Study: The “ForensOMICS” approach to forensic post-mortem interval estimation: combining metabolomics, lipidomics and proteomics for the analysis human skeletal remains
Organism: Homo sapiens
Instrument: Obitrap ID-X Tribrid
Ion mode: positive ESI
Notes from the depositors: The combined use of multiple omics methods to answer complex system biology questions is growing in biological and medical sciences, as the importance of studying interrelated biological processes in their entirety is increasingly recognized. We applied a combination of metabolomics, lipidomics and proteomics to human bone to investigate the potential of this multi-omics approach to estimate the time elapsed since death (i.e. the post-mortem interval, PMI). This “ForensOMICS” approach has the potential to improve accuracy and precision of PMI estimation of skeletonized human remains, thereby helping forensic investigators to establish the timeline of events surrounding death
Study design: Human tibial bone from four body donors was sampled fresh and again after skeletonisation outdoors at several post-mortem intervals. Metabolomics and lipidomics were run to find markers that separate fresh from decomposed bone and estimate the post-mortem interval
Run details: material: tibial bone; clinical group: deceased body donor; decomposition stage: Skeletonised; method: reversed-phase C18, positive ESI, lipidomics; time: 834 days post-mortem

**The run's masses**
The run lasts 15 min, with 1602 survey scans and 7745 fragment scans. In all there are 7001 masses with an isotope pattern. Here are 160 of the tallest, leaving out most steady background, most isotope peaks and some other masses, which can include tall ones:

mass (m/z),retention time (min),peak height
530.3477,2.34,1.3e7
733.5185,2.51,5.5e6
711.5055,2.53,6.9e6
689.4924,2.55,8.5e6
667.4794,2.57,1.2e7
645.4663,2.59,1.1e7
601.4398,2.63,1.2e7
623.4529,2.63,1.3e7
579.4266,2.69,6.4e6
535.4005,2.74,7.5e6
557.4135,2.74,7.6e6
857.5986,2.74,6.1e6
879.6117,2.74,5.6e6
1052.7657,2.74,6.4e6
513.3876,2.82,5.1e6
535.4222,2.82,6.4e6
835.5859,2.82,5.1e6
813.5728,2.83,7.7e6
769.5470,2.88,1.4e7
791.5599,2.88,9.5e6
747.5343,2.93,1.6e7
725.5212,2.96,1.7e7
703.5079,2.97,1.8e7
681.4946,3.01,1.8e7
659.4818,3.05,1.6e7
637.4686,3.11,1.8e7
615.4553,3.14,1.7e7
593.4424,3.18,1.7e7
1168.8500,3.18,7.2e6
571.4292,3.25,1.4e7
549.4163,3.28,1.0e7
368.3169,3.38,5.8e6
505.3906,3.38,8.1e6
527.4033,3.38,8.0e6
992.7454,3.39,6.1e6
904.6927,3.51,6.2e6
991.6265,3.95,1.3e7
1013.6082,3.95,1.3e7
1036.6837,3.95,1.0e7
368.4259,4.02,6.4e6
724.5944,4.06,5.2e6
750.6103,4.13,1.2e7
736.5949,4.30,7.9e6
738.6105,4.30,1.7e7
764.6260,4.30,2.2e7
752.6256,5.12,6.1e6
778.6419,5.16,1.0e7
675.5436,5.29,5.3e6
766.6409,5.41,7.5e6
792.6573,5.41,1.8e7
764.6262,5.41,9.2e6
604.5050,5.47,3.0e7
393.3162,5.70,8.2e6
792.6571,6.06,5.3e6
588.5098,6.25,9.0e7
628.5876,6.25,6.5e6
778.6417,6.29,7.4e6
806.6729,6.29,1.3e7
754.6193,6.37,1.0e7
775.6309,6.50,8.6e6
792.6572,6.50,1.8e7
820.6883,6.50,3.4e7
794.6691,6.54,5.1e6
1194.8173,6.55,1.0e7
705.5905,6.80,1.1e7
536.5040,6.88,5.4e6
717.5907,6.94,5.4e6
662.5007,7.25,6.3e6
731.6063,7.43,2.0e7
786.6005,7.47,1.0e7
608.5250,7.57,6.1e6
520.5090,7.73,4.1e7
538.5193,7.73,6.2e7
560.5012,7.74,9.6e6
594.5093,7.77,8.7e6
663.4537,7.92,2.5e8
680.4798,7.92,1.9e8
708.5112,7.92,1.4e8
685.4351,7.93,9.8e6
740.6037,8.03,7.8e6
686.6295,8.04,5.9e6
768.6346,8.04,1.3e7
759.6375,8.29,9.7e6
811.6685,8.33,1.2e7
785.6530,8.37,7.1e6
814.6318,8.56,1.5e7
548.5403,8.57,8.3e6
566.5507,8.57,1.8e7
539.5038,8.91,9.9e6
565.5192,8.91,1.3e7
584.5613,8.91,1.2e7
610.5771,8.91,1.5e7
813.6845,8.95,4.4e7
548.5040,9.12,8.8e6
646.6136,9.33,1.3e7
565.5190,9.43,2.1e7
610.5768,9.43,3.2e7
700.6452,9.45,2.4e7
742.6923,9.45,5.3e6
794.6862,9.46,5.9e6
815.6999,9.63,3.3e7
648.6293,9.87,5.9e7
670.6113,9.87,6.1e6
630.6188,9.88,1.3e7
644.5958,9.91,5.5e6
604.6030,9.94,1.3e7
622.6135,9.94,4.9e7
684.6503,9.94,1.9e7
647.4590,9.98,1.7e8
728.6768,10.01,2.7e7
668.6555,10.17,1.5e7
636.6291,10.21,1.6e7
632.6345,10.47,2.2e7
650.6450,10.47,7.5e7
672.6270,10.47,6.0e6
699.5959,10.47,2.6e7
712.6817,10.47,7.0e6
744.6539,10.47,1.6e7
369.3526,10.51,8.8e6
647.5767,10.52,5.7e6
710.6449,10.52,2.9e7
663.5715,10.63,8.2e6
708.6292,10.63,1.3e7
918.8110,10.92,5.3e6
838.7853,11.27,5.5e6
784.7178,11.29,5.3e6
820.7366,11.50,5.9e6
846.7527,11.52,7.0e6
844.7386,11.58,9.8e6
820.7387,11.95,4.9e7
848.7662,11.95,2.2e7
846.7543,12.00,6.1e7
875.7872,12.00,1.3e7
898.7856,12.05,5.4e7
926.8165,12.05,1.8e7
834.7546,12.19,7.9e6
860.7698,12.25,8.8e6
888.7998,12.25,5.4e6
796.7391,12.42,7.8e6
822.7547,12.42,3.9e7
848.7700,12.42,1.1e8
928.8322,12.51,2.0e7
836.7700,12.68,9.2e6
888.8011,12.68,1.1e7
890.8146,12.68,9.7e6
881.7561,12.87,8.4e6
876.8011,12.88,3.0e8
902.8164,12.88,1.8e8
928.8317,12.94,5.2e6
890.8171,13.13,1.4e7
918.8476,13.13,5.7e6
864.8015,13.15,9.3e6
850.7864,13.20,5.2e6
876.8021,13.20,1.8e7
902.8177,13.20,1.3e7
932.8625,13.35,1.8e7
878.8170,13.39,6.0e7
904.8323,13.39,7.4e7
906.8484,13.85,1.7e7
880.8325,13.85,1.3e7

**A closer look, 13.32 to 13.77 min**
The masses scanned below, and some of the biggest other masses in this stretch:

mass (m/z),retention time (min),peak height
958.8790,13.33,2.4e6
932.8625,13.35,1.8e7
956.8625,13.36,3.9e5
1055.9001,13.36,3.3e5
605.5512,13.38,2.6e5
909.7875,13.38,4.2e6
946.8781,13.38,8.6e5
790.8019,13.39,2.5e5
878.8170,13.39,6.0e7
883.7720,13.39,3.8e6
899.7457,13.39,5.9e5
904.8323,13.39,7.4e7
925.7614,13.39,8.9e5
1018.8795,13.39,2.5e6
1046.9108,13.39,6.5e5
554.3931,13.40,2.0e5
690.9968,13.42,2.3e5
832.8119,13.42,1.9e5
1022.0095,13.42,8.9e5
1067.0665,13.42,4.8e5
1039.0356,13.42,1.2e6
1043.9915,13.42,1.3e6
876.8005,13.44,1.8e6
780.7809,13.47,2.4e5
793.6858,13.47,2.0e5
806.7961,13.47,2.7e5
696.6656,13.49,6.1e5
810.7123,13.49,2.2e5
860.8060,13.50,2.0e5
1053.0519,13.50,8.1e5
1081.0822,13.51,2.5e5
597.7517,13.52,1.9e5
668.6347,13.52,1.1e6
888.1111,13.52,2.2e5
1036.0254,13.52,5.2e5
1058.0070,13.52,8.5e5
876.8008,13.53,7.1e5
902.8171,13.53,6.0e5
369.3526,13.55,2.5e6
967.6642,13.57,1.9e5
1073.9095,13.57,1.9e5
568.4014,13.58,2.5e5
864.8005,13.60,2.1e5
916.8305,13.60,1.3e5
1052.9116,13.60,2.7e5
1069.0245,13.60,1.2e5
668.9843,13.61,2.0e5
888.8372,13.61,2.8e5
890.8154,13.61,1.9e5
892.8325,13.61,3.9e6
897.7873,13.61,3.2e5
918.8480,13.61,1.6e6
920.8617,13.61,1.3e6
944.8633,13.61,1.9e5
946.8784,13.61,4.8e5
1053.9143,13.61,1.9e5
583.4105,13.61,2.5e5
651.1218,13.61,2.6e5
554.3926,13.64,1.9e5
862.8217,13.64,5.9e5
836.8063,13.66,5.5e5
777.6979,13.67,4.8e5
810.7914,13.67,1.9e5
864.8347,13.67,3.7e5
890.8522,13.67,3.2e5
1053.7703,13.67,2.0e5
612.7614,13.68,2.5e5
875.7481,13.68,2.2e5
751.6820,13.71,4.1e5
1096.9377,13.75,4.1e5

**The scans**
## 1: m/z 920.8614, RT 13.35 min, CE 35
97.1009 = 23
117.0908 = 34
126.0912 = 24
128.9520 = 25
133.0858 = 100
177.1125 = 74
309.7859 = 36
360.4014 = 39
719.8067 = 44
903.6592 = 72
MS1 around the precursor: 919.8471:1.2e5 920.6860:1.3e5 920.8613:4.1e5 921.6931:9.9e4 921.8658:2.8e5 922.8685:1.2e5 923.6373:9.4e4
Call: Ion formula probably C58H114NO6+. (p = 0.55).
Annotated peaks: m/z 97.1009 C7H13+ | m/z 117.0908 C6H13O2+

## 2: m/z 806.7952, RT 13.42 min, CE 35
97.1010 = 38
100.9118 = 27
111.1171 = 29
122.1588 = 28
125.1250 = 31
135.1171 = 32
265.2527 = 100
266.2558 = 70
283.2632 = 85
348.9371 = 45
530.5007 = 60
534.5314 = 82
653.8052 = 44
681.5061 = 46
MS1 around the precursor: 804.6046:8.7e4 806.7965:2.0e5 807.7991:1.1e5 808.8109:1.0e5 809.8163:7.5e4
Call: Fragments with one fitting formula: 135.1171 C10H15+, 111.1171 C8H15+, 97.1010 C7H13+.

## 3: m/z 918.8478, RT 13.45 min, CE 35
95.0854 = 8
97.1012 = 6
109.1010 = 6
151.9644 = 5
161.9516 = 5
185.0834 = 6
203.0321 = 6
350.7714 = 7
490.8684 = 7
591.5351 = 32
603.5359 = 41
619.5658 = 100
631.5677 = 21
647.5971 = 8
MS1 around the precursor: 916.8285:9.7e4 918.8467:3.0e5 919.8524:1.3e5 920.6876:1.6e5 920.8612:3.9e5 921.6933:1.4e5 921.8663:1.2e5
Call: triacylglycerol; TG 55:2; C58H108O6; [M+NH4]+.
Annotated peaks: m/z 95.0854 C7H11+ | m/z 97.1012 C7H13+ | m/z 109.1010 C8H13+ | m/z 591.5351 C38H71O4+ | m/z 603.5359 C39H71O4+ | m/z 619.5658 C40H75O4+ | m/z 631.5677 C41H75O4+ | m/z 647.5971 C42H79O4+

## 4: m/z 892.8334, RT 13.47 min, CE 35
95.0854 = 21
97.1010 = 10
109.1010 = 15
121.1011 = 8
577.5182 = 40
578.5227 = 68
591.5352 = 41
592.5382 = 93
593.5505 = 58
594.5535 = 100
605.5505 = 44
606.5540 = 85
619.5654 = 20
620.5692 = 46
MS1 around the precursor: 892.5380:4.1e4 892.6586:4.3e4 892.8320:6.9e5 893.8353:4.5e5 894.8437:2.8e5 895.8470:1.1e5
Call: Level 3: TG 53:1 | C56H106O6 | [M+NH4]+. Sum composition; the individual chains are not resolved.
Annotated peaks: m/z 95.0854 C7H11+ | m/z 97.1010 C7H13+ | m/z 109.1010 C8H13+ | m/z 121.1011 C9H13+ | m/z 577.5182 C37H69O4+ | m/z 591.5352 C38H71O4+ | m/z 593.5505 C38H73O4+ | m/z 605.5505 C39H73O4+ | m/z 619.5654 C40H75O4+

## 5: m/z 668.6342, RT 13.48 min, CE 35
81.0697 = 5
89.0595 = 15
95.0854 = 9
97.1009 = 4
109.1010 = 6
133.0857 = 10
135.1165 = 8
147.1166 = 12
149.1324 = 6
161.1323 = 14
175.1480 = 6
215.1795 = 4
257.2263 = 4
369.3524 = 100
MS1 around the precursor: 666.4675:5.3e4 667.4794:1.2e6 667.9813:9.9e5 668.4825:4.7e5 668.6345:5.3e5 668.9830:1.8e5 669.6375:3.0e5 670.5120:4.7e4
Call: Lipid CE 18:1 (C45H78O2, [M+NH4]+), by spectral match. Compound class: cholesteryl ester.
Annotated peaks: m/z 81.0697 C6H9+ | m/z 95.0854 C7H11+ | m/z 97.1009 C7H13+ | m/z 109.1010 C8H13+ | m/z 135.1165 C10H15+ | m/z 147.1166 C11H15+ | m/z 149.1324 C11H17+ | m/z 161.1323 C12H17+ | m/z 175.1480 C13H19+ | m/z 215.1795 C16H23+ | m/z 257.2263 C19H29+ | m/z 369.3524 C27H45+

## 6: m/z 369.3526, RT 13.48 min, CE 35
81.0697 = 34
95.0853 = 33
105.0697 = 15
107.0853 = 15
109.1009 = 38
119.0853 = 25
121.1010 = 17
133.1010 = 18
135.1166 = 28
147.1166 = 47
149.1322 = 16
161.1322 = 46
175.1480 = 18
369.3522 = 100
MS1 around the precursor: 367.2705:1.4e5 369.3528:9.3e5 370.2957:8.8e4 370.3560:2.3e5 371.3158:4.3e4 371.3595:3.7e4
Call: Composition C27H45+; not identified further. (p = 1.00). Likely class: Steroids and steroid derivatives.
Annotated peaks: m/z 81.0697 C6H9+ | m/z 95.0853 C7H11+ | m/z 105.0697 C8H9+ | m/z 107.0853 C8H11+ | m/z 109.1009 C8H13+ | m/z 119.0853 C9H11+ | m/z 121.1010 C9H13+ | m/z 135.1166 C10H15+ | m/z 147.1166 C11H15+ | m/z 149.1322 C11H17+ | m/z 161.1322 C12H17+ | m/z 175.1480 C13H19+ | m/z 369.3522 C27H45+ precursor

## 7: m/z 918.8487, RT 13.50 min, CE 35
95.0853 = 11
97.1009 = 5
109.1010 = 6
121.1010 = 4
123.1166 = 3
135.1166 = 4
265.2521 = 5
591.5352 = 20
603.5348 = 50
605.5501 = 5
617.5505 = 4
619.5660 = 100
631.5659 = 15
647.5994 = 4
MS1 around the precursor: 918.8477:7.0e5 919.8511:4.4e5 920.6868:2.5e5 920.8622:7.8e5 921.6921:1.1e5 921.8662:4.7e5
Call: Lipid: TG 55:2 (C58H108O6, [M+NH4]+). Sum composition; the individual chains are not resolved.
Annotated peaks: m/z 95.0853 C7H11+ | m/z 97.1009 C7H13+ | m/z 109.1010 C8H13+ | m/z 121.1010 C9H13+ | m/z 135.1166 C10H15+ | m/z 265.2521 C18H33O+ | m/z 591.5352 C38H71O4+ | m/z 603.5348 C39H71O4+ | m/z 605.5501 C39H73O4+ | m/z 619.5660 C40H75O4+ | m/z 631.5659 C41H75O4+

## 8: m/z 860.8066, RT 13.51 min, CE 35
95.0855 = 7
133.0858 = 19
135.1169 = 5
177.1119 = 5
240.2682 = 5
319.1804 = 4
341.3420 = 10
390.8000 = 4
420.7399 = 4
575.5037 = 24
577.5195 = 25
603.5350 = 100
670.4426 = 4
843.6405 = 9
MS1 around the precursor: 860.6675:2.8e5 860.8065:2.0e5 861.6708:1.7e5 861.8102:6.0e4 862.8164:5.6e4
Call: Likely formula C55H102O5 ([M+NH4]+, ion C55H106NO5+). (p = 0.96). Likely class: Glycerolipids.
Annotated peaks: m/z 95.0855 C7H11+ | m/z 135.1169 C10H15+ | m/z 240.2682 C16H34N+ | m/z 341.3420 C22H45O2+ | m/z 575.5037 C37H67O4+ | m/z 577.5195 C37H69O4+ | m/z 603.5350 C39H71O4+

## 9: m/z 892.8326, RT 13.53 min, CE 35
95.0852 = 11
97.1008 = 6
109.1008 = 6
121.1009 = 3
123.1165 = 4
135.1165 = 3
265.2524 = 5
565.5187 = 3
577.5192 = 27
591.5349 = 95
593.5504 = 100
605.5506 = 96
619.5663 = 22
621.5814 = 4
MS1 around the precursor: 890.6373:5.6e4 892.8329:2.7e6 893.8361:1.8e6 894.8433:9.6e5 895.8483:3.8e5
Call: triacylglycerol; TG 53:1; C56H106O6; [M+NH4]+.
Annotated peaks: m/z 95.0852 C7H11+ | m/z 97.1008 C7H13+ | m/z 109.1008 C8H13+ | m/z 265.2524 C18H33O+ | m/z 577.5192 C37H69O4+ | m/z 591.5349 C38H71O4+ | m/z 593.5504 C38H73O4+ | m/z 605.5506 C39H73O4+ | m/z 619.5663 C40H75O4+ | m/z 621.5814 C40H77O4+

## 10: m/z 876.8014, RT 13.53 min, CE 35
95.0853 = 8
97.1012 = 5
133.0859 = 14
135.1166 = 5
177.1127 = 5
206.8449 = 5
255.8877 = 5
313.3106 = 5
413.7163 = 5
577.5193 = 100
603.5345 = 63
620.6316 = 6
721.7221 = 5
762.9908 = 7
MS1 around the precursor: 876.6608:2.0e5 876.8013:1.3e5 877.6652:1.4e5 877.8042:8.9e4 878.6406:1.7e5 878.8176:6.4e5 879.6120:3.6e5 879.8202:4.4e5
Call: Likely formula C55H102O6 ([M+NH4]+, ion C55H106NO6+). (p = 0.95). Likely class: Glycerolipids.
Annotated peaks: m/z 95.0853 C7H11+ | m/z 97.1012 C7H13+ | m/z 135.1166 C10H15+ | m/z 313.3106 C20H41O2+ | m/z 577.5193 C37H69O4+ | m/z 603.5345 C39H71O4+ | m/z 620.6316 C41H82NO2+

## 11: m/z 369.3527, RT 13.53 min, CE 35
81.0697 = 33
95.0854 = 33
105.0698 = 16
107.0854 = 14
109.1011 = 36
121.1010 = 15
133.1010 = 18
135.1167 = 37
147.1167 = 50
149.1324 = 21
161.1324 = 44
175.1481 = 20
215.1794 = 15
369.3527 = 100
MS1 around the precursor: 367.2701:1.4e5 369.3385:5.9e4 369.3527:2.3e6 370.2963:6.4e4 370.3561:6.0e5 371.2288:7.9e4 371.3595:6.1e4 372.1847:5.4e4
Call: Composition C27H45+; not identified further. (p = 1.00). Likely class: Steroids and steroid derivatives. May be an in-source fragment.
Annotated peaks: m/z 81.0697 C6H9+ | m/z 95.0854 C7H11+ | m/z 105.0698 C8H9+ | m/z 107.0854 C8H11+ | m/z 109.1011 C8H13+ | m/z 121.1010 C9H13+ | m/z 135.1167 C10H15+ | m/z 147.1167 C11H15+ | m/z 149.1324 C11H17+ | m/z 161.1324 C12H17+ | m/z 175.1481 C13H19+ | m/z 215.1794 C16H23+ | m/z 369.3527 C27H45+ precursor

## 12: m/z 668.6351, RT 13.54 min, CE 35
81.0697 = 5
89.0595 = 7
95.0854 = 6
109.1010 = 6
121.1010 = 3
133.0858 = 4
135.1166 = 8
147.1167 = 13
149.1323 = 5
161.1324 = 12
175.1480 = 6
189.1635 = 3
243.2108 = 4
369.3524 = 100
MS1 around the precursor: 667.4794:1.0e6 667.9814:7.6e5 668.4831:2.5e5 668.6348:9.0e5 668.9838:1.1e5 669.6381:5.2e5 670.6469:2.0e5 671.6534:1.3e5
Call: [M+NH4]+ of CE 18:1, C45H78O2 (rule-based lipid annotation).
Annotated peaks: m/z 81.0697 C6H9+ | m/z 95.0854 C7H11+ | m/z 109.1010 C8H13+ | m/z 135.1166 C10H15+ | m/z 147.1167 C11H15+ | m/z 149.1323 C11H17+ | m/z 161.1324 C12H17+ | m/z 175.1480 C13H19+ | m/z 243.2108 C18H27+ | m/z 369.3524 C27H45+

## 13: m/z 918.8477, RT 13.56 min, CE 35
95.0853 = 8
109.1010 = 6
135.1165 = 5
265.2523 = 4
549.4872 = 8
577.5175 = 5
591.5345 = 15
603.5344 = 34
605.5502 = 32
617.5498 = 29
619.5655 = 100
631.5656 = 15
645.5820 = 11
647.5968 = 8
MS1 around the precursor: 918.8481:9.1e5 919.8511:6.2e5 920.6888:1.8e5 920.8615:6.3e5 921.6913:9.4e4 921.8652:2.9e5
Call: [M+NH4]+ of TG 55:2, C58H108O6 (rule-based lipid annotation).
Annotated peaks: m/z 95.0853 C7H11+ | m/z 109.1010 C8H13+ | m/z 135.1165 C10H15+ | m/z 265.2523 C18H33O+ | m/z 549.4872 C35H65O4+ | m/z 577.5175 C37H69O4+ | m/z 591.5345 C38H71O4+ | m/z 603.5344 C39H71O4+ | m/z 605.5502 C39H73O4+ | m/z 617.5498 C40H73O4+ | m/z 619.5655 C40H75O4+ | m/z 631.5656 C41H75O4+ | m/z 645.5820 C42H77O4+ | m/z 647.5968 C42H79O4+

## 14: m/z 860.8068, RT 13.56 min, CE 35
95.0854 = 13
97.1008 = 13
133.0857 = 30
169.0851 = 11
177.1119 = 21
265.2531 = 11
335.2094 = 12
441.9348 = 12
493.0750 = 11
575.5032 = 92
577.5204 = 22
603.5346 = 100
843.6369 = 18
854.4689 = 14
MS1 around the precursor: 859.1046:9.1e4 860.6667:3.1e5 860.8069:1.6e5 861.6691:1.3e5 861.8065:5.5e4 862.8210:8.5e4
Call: Likely formula C55H102O5 ([M+NH4]+, ion C55H106NO5+). (p = 0.94). Likely class: Glycerolipids.
Annotated peaks: m/z 95.0854 C7H11+ | m/z 97.1008 C7H13+ | m/z 169.0851 C9H13O3+ | m/z 265.2531 C18H33O+ | m/z 575.5032 C37H67O4+ | m/z 577.5204 C37H69O4+ | m/z 603.5346 C39H71O4+

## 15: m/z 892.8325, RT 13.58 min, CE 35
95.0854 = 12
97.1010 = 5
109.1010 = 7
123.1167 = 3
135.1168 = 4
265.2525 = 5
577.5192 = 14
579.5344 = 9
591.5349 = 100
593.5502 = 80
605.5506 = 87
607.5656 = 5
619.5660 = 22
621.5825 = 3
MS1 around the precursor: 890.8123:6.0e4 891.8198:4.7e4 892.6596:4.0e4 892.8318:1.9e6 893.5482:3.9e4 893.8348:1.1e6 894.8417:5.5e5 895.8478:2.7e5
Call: [M+NH4]+ of TG 53:1, C56H106O6 (rule-based lipid annotation). Only the total of carbons and double bonds is known.
Annotated peaks: m/z 95.0854 C7H11+ | m/z 97.1010 C7H13+ | m/z 109.1010 C8H13+ | m/z 265.2525 C18H33O+ | m/z 577.5192 C37H69O4+ | m/z 579.5344 C37H71O4+ | m/z 591.5349 C38H71O4+ | m/z 593.5502 C38H73O4+ | m/z 605.5506 C39H73O4+ | m/z 607.5656 C39H75O4+ | m/z 619.5660 C40H75O4+

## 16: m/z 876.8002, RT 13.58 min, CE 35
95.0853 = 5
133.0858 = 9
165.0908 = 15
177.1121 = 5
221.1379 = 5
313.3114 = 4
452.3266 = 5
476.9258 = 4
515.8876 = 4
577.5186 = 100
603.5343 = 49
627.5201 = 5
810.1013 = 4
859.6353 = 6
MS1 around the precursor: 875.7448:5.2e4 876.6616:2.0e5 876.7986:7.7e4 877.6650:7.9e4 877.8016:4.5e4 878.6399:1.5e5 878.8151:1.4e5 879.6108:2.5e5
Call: Likely formula C55H102O6 ([M+NH4]+, ion C55H106NO6+). (p = 0.95). Likely class: Glycerolipids.
Annotated peaks: m/z 95.0853 C7H11+ | m/z 165.0908 C10H13O2+ | m/z 577.5186 C37H69O4+ | m/z 603.5343 C39H71O4+

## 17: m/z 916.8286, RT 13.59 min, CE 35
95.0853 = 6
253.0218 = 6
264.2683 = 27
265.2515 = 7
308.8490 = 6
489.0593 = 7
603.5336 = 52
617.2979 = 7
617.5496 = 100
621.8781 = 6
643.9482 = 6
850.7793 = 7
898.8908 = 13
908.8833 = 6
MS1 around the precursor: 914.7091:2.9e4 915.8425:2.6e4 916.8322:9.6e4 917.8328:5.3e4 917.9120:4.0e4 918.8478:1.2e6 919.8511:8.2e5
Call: Composition C58H110NO6+; not identified further. (p = 1.00). Likely class: Glycerolipids.
Annotated peaks: m/z 95.0853 C7H11+ | m/z 264.2683 C18H34N+ | m/z 265.2515 C18H33O+ | m/z 603.5336 C39H71O4+ | m/z 617.5496 C40H73O4+

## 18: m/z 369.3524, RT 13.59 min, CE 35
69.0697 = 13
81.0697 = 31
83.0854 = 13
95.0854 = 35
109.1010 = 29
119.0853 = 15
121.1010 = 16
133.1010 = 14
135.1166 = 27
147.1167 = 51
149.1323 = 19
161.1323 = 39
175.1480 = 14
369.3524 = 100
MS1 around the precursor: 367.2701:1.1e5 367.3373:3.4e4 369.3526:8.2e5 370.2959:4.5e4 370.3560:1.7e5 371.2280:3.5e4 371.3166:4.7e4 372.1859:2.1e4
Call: Composition C27H45+; not identified further. (p = 1.00). Likely class: Steroids and steroid derivatives. May be an in-source fragment.
Annotated peaks: m/z 69.0697 C5H9+ | m/z 81.0697 C6H9+ | m/z 83.0854 C6H11+ | m/z 95.0854 C7H11+ | m/z 109.1010 C8H13+ | m/z 119.0853 C9H11+ | m/z 121.1010 C9H13+ | m/z 135.1166 C10H15+ | m/z 147.1167 C11H15+ | m/z 149.1323 C11H17+ | m/z 161.1323 C12H17+ | m/z 175.1480 C13H19+ | m/z 369.3524 C27H45+ precursor

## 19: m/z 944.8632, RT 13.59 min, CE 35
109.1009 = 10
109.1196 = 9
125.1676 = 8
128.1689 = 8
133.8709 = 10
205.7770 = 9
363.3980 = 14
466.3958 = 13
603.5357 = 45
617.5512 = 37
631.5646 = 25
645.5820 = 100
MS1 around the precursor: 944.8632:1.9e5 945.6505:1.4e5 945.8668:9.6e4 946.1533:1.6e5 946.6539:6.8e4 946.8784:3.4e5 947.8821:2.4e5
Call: [M+NH4]+ of TG 57:3, C60H110O6 (rule-based lipid annotation).
Annotated peaks: m/z 109.1009 C8H13+ | m/z 363.3980 C26H51+ | m/z 603.5357 C39H71O4+ | m/z 617.5512 C40H73O4+ | m/z 631.5646 C41H75O4+ | m/z 645.5820 C42H77O4+

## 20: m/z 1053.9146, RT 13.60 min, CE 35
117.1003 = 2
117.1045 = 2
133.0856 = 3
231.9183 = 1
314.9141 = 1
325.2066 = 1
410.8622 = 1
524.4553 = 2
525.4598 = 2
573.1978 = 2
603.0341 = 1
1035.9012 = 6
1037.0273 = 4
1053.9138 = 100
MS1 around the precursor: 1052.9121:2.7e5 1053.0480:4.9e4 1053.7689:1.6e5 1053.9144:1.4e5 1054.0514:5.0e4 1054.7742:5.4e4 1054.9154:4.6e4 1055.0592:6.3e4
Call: Losses from the precursor: H2O to 1035.9012. The spectrum may be mixed.

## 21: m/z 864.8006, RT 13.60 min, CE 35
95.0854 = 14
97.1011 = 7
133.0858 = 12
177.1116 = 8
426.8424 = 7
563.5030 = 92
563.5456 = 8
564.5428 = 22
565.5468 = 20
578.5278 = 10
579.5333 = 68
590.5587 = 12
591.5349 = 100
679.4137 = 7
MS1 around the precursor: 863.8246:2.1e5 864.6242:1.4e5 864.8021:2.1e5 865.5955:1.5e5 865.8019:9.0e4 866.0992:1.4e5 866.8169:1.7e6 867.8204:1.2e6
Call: [M+NH4]+ of TG 51:1, C54H102O6 (rule-based lipid annotation).
Annotated peaks: m/z 95.0854 C7H11+ | m/z 97.1011 C7H13+ | m/z 563.5030 C36H67O4+ | m/z 579.5333 C37H71O4+ | m/z 591.5349 C38H71O4+

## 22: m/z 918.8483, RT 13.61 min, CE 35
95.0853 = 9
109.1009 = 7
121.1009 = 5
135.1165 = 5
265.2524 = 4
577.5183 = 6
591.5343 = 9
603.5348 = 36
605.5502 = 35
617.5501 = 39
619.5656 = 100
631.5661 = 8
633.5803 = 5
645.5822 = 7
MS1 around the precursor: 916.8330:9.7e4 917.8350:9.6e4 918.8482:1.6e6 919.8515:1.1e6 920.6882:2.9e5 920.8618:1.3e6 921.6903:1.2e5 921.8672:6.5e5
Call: Level 3: TG 55:2 | C58H108O6 | [M+NH4]+.
Annotated peaks: m/z 95.0853 C7H11+ | m/z 109.1009 C8H13+ | m/z 121.1009 C9H13+ | m/z 135.1165 C10H15+ | m/z 265.2524 C18H33O+ | m/z 577.5183 C37H69O4+ | m/z 591.5343 C38H71O4+ | m/z 603.5348 C39H71O4+ | m/z 605.5502 C39H73O4+ | m/z 617.5501 C40H73O4+ | m/z 619.5656 C40H75O4+ | m/z 631.5661 C41H75O4+ | m/z 633.5803 C41H77O4+ | m/z 645.5822 C42H77O4+

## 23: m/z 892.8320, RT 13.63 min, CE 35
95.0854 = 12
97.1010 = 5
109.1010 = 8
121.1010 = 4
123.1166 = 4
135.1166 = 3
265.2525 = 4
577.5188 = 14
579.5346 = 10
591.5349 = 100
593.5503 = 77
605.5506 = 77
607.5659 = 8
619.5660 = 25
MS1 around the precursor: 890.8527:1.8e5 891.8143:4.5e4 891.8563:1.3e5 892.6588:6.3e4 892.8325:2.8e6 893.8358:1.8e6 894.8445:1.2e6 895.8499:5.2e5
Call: Level 3: TG 53:1 | C56H106O6 | [M+NH4]+.
Annotated peaks: m/z 95.0854 C7H11+ | m/z 97.1010 C7H13+ | m/z 109.1010 C8H13+ | m/z 121.1010 C9H13+ | m/z 123.1166 C9H15+ | m/z 577.5188 C37H69O4+ | m/z 579.5346 C37H71O4+ | m/z 591.5349 C38H71O4+ | m/z 593.5503 C38H73O4+ | m/z 605.5506 C39H73O4+ | m/z 607.5659 C39H75O4+ | m/z 619.5660 C40H75O4+

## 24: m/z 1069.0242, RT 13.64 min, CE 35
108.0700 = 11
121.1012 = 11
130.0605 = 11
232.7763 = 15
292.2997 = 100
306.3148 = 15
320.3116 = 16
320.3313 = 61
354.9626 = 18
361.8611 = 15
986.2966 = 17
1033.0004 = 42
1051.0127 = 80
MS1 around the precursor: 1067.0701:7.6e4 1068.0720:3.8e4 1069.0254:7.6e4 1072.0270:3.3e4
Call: Ion formula probably C70H134NO5+. (p = 0.72).
Annotated peaks: m/z 121.1012 C9H13+ | m/z 292.2997 C20H38N+ | m/z 306.3148 C21H40N+ | m/z 320.3313 C22H42N+ | m/z 1033.0004 C70H130NO3+ (loss of 2 H2O) | m/z 1051.0127 C70H132NO4+ (loss of H2O)

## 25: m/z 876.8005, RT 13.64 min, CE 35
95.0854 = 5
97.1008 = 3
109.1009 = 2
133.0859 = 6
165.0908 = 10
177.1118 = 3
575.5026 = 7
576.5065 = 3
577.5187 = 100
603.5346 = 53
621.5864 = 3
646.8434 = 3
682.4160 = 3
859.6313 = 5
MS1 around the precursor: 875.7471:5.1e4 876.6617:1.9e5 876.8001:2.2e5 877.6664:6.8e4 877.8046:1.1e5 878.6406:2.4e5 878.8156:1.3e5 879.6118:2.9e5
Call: triacylglycerol; TG 52:2; C55H102O6; [M+NH4]+.
Annotated peaks: m/z 95.0854 C7H11+ | m/z 165.0908 C10H13O2+ | m/z 575.5026 C37H67O4+ | m/z 577.5187 C37H69O4+ | m/z 603.5346 C39H71O4+

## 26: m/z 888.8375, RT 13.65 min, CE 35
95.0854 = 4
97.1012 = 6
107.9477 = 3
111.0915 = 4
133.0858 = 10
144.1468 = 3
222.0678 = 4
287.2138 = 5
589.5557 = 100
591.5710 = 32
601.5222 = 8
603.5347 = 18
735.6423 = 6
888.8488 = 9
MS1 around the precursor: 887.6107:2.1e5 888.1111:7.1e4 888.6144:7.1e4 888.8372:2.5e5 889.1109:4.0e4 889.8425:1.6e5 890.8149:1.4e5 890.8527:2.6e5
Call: Likely formula C57H106O5 ([M+NH4]+, ion C57H110NO5+). (p = 0.97). Likely class: Glycerolipids.
Annotated peaks: m/z 97.1012 C7H13+ | m/z 589.5557 C39H73O3+ | m/z 591.5710 C39H75O3+ | m/z 603.5347 C39H71O4+

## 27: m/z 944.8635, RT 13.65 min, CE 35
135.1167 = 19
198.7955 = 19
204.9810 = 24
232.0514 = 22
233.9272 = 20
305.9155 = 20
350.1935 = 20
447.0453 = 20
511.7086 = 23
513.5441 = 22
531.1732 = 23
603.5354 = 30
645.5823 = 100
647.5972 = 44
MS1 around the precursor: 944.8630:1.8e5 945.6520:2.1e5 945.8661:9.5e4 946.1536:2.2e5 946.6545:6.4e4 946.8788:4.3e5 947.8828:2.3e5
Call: Level 3: TG 57:3 | C60H110O6 | [M+NH4]+.
Annotated peaks: m/z 135.1167 C10H15+ | m/z 603.5354 C39H71O4+ | m/z 645.5823 C42H77O4+ | m/z 647.5972 C42H79O4+

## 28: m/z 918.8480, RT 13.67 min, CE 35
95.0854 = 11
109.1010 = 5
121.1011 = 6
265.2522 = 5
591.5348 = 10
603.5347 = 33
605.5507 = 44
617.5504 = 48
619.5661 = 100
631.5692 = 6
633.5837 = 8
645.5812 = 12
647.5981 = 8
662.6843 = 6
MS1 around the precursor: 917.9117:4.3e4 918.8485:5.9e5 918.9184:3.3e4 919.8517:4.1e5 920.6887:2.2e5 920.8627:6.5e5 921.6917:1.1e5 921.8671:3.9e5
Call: triacylglycerol; TG 55:2; C58H108O6; [M+NH4]+.
Annotated peaks: m/z 95.0854 C7H11+ | m/z 109.1010 C8H13+ | m/z 121.1011 C9H13+ | m/z 265.2522 C18H33O+ | m/z 591.5348 C38H71O4+ | m/z 603.5347 C39H71O4+ | m/z 605.5507 C39H73O4+ | m/z 617.5504 C40H73O4+ | m/z 619.5661 C40H75O4+ | m/z 645.5812 C42H77O4+ | m/z 647.5981 C42H79O4+

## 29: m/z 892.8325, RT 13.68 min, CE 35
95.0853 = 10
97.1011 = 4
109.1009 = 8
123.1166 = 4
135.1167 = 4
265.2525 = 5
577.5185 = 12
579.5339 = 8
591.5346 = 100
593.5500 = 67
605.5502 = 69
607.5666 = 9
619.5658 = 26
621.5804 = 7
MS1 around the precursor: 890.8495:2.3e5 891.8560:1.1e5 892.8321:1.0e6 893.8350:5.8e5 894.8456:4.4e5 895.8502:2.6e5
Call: Lipid: TG 53:1 (C56H106O6, [M+NH4]+). Only the total of carbons and double bonds is known.
Annotated peaks: m/z 95.0853 C7H11+ | m/z 97.1011 C7H13+ | m/z 109.1009 C8H13+ | m/z 123.1166 C9H15+ | m/z 265.2525 C18H33O+ | m/z 577.5185 C37H69O4+ | m/z 579.5339 C37H71O4+ | m/z 591.5346 C38H71O4+ | m/z 593.5500 C38H73O4+ | m/z 605.5502 C39H73O4+ | m/z 607.5666 C39H75O4+ | m/z 619.5658 C40H75O4+ | m/z 621.5804 C40H77O4+

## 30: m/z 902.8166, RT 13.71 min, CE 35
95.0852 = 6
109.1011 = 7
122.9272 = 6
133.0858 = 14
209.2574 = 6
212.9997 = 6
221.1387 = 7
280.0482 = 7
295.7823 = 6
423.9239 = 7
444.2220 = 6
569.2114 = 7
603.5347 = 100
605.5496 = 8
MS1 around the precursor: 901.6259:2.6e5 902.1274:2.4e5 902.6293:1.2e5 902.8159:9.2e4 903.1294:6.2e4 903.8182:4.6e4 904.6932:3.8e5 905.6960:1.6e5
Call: Ion formula probably C57H108NO6+.
Annotated peaks: m/z 95.0852 C7H11+ | m/z 109.1011 C8H13+ | m/z 603.5347 C39H71O4+ | m/z 605.5496 C39H73O4+

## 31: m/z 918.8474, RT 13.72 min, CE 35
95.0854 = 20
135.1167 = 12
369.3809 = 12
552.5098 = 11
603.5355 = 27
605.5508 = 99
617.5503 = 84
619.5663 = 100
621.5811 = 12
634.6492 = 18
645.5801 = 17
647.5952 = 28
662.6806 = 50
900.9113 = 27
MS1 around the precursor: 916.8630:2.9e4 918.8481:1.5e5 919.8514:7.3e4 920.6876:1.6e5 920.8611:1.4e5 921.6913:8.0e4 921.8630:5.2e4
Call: Composition C58H112NO6+; not identified further. (p = 1.00). Likely class: Glycerolipids.
Annotated peaks: m/z 95.0854 C7H11+ | m/z 135.1167 C10H15+ | m/z 603.5355 C39H71O4+ | m/z 605.5508 C39H73O4+ | m/z 617.5503 C40H73O4+ | m/z 619.5663 C40H75O4+ | m/z 621.5811 C40H77O4+ | m/z 634.6492 C42H84NO2+ | m/z 645.5801 C42H77O4+ | m/z 647.5952 C42H79O4+ | m/z 662.6806 C44H88NO2+

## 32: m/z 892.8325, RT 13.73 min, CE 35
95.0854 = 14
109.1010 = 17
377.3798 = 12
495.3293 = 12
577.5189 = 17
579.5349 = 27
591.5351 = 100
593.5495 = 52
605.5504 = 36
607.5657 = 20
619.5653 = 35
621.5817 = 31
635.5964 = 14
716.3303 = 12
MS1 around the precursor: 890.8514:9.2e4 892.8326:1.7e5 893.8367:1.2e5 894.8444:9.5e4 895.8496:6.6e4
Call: triacylglycerol; TG 53:1; C56H106O6; [M+NH4]+.
Annotated peaks: m/z 95.0854 C7H11+ | m/z 109.1010 C8H13+ | m/z 577.5189 C37H69O4+ | m/z 579.5349 C37H71O4+ | m/z 591.5351 C38H71O4+ | m/z 593.5495 C38H73O4+ | m/z 605.5504 C39H73O4+ | m/z 607.5657 C39H75O4+ | m/z 619.5653 C40H75O4+ | m/z 621.5817 C40H77O4+ | m/z 635.5964 C41H79O4+

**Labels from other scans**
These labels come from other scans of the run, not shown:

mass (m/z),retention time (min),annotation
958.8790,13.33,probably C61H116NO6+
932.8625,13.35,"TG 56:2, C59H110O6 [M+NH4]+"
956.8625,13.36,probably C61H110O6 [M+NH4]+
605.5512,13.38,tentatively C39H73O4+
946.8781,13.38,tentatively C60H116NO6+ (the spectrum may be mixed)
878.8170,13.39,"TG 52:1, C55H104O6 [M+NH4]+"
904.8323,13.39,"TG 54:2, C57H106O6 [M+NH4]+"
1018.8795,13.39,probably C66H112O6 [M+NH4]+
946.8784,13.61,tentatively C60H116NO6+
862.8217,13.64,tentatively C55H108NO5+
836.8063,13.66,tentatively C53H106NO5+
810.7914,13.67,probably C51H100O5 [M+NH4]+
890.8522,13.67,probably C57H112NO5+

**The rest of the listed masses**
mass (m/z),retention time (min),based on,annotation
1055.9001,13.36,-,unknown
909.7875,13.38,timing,probably [M+Na]+ of the molecule that gives 904.8323 (TG 54:2)
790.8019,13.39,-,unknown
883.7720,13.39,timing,probably [M+Na]+ of the molecule that gives 878.8170 (TG 52:1)
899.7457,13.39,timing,probably [M+K]+ of the molecule that gives 878.8170 (TG 52:1)
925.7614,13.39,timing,probably [M+K]+ of the molecule that gives 904.8323 (TG 54:2)
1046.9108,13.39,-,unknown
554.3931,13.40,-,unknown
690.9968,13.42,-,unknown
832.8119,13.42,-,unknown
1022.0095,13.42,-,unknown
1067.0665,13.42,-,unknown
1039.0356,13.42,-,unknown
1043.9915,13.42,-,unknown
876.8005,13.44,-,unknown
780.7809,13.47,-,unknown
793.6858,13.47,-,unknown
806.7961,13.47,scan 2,unknown
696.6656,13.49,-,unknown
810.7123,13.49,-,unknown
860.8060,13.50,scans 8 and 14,probably C55H102O5 [M+NH4]+
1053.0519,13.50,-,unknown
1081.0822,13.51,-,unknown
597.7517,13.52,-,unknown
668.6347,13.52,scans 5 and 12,"putatively CE 18:1, C45H78O2 [M+NH4]+"
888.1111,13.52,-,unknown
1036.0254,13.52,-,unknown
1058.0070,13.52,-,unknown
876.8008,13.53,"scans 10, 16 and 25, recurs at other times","TG 52:2, C55H102O6 [M+NH4]+ (perhaps background, or a peak's tail)"
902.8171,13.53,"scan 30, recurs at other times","tentatively C57H108NO6+ (perhaps background, or a peak's tail)"
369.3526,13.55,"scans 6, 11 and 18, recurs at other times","C27H45+ (perhaps background, or a peak's tail)"
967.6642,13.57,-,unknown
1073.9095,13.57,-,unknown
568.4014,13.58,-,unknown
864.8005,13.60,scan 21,"TG 51:1, C54H102O6 [M+NH4]+"
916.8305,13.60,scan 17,C58H110NO6+
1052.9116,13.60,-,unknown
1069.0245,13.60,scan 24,tentatively C70H134NO5+
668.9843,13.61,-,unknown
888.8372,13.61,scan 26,probably C57H106O5 [M+NH4]+
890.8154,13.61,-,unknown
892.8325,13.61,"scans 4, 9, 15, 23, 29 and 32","TG 53:1, C56H106O6 [M+NH4]+"
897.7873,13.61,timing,probably [M+Na]+ of the molecule that gives 892.8325 (TG 53:1)
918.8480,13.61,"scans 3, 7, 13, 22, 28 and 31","TG 55:2, C58H108O6 [M+NH4]+"
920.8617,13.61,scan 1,tentatively C58H114NO6+
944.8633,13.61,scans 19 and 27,"TG 57:3, C60H110O6 [M+NH4]+"
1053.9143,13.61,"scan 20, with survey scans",probably an isotope peak of 1052.9116
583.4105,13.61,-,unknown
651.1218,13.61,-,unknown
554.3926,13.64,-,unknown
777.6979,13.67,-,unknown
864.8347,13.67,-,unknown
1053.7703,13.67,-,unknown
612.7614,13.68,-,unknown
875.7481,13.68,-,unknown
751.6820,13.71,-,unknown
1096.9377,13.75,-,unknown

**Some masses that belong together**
- At 13.39 min, 3 masses probably come from one molecule, TG 54:2 (C57H106O6): 904.8323 [M+NH4]+, 909.7875 [M+Na]+ and 925.7614 [M+K]+.
- At 13.39 min, 3 masses probably come from one molecule, TG 52:1 (C55H104O6): 878.8170 [M+NH4]+, 883.7720 [M+Na]+ and 899.7457 [M+K]+.
- At 13.61 min, 2 masses probably come from one molecule, TG 53:1 (C56H106O6): 892.8325 [M+NH4]+ and 897.7873 [M+Na]+.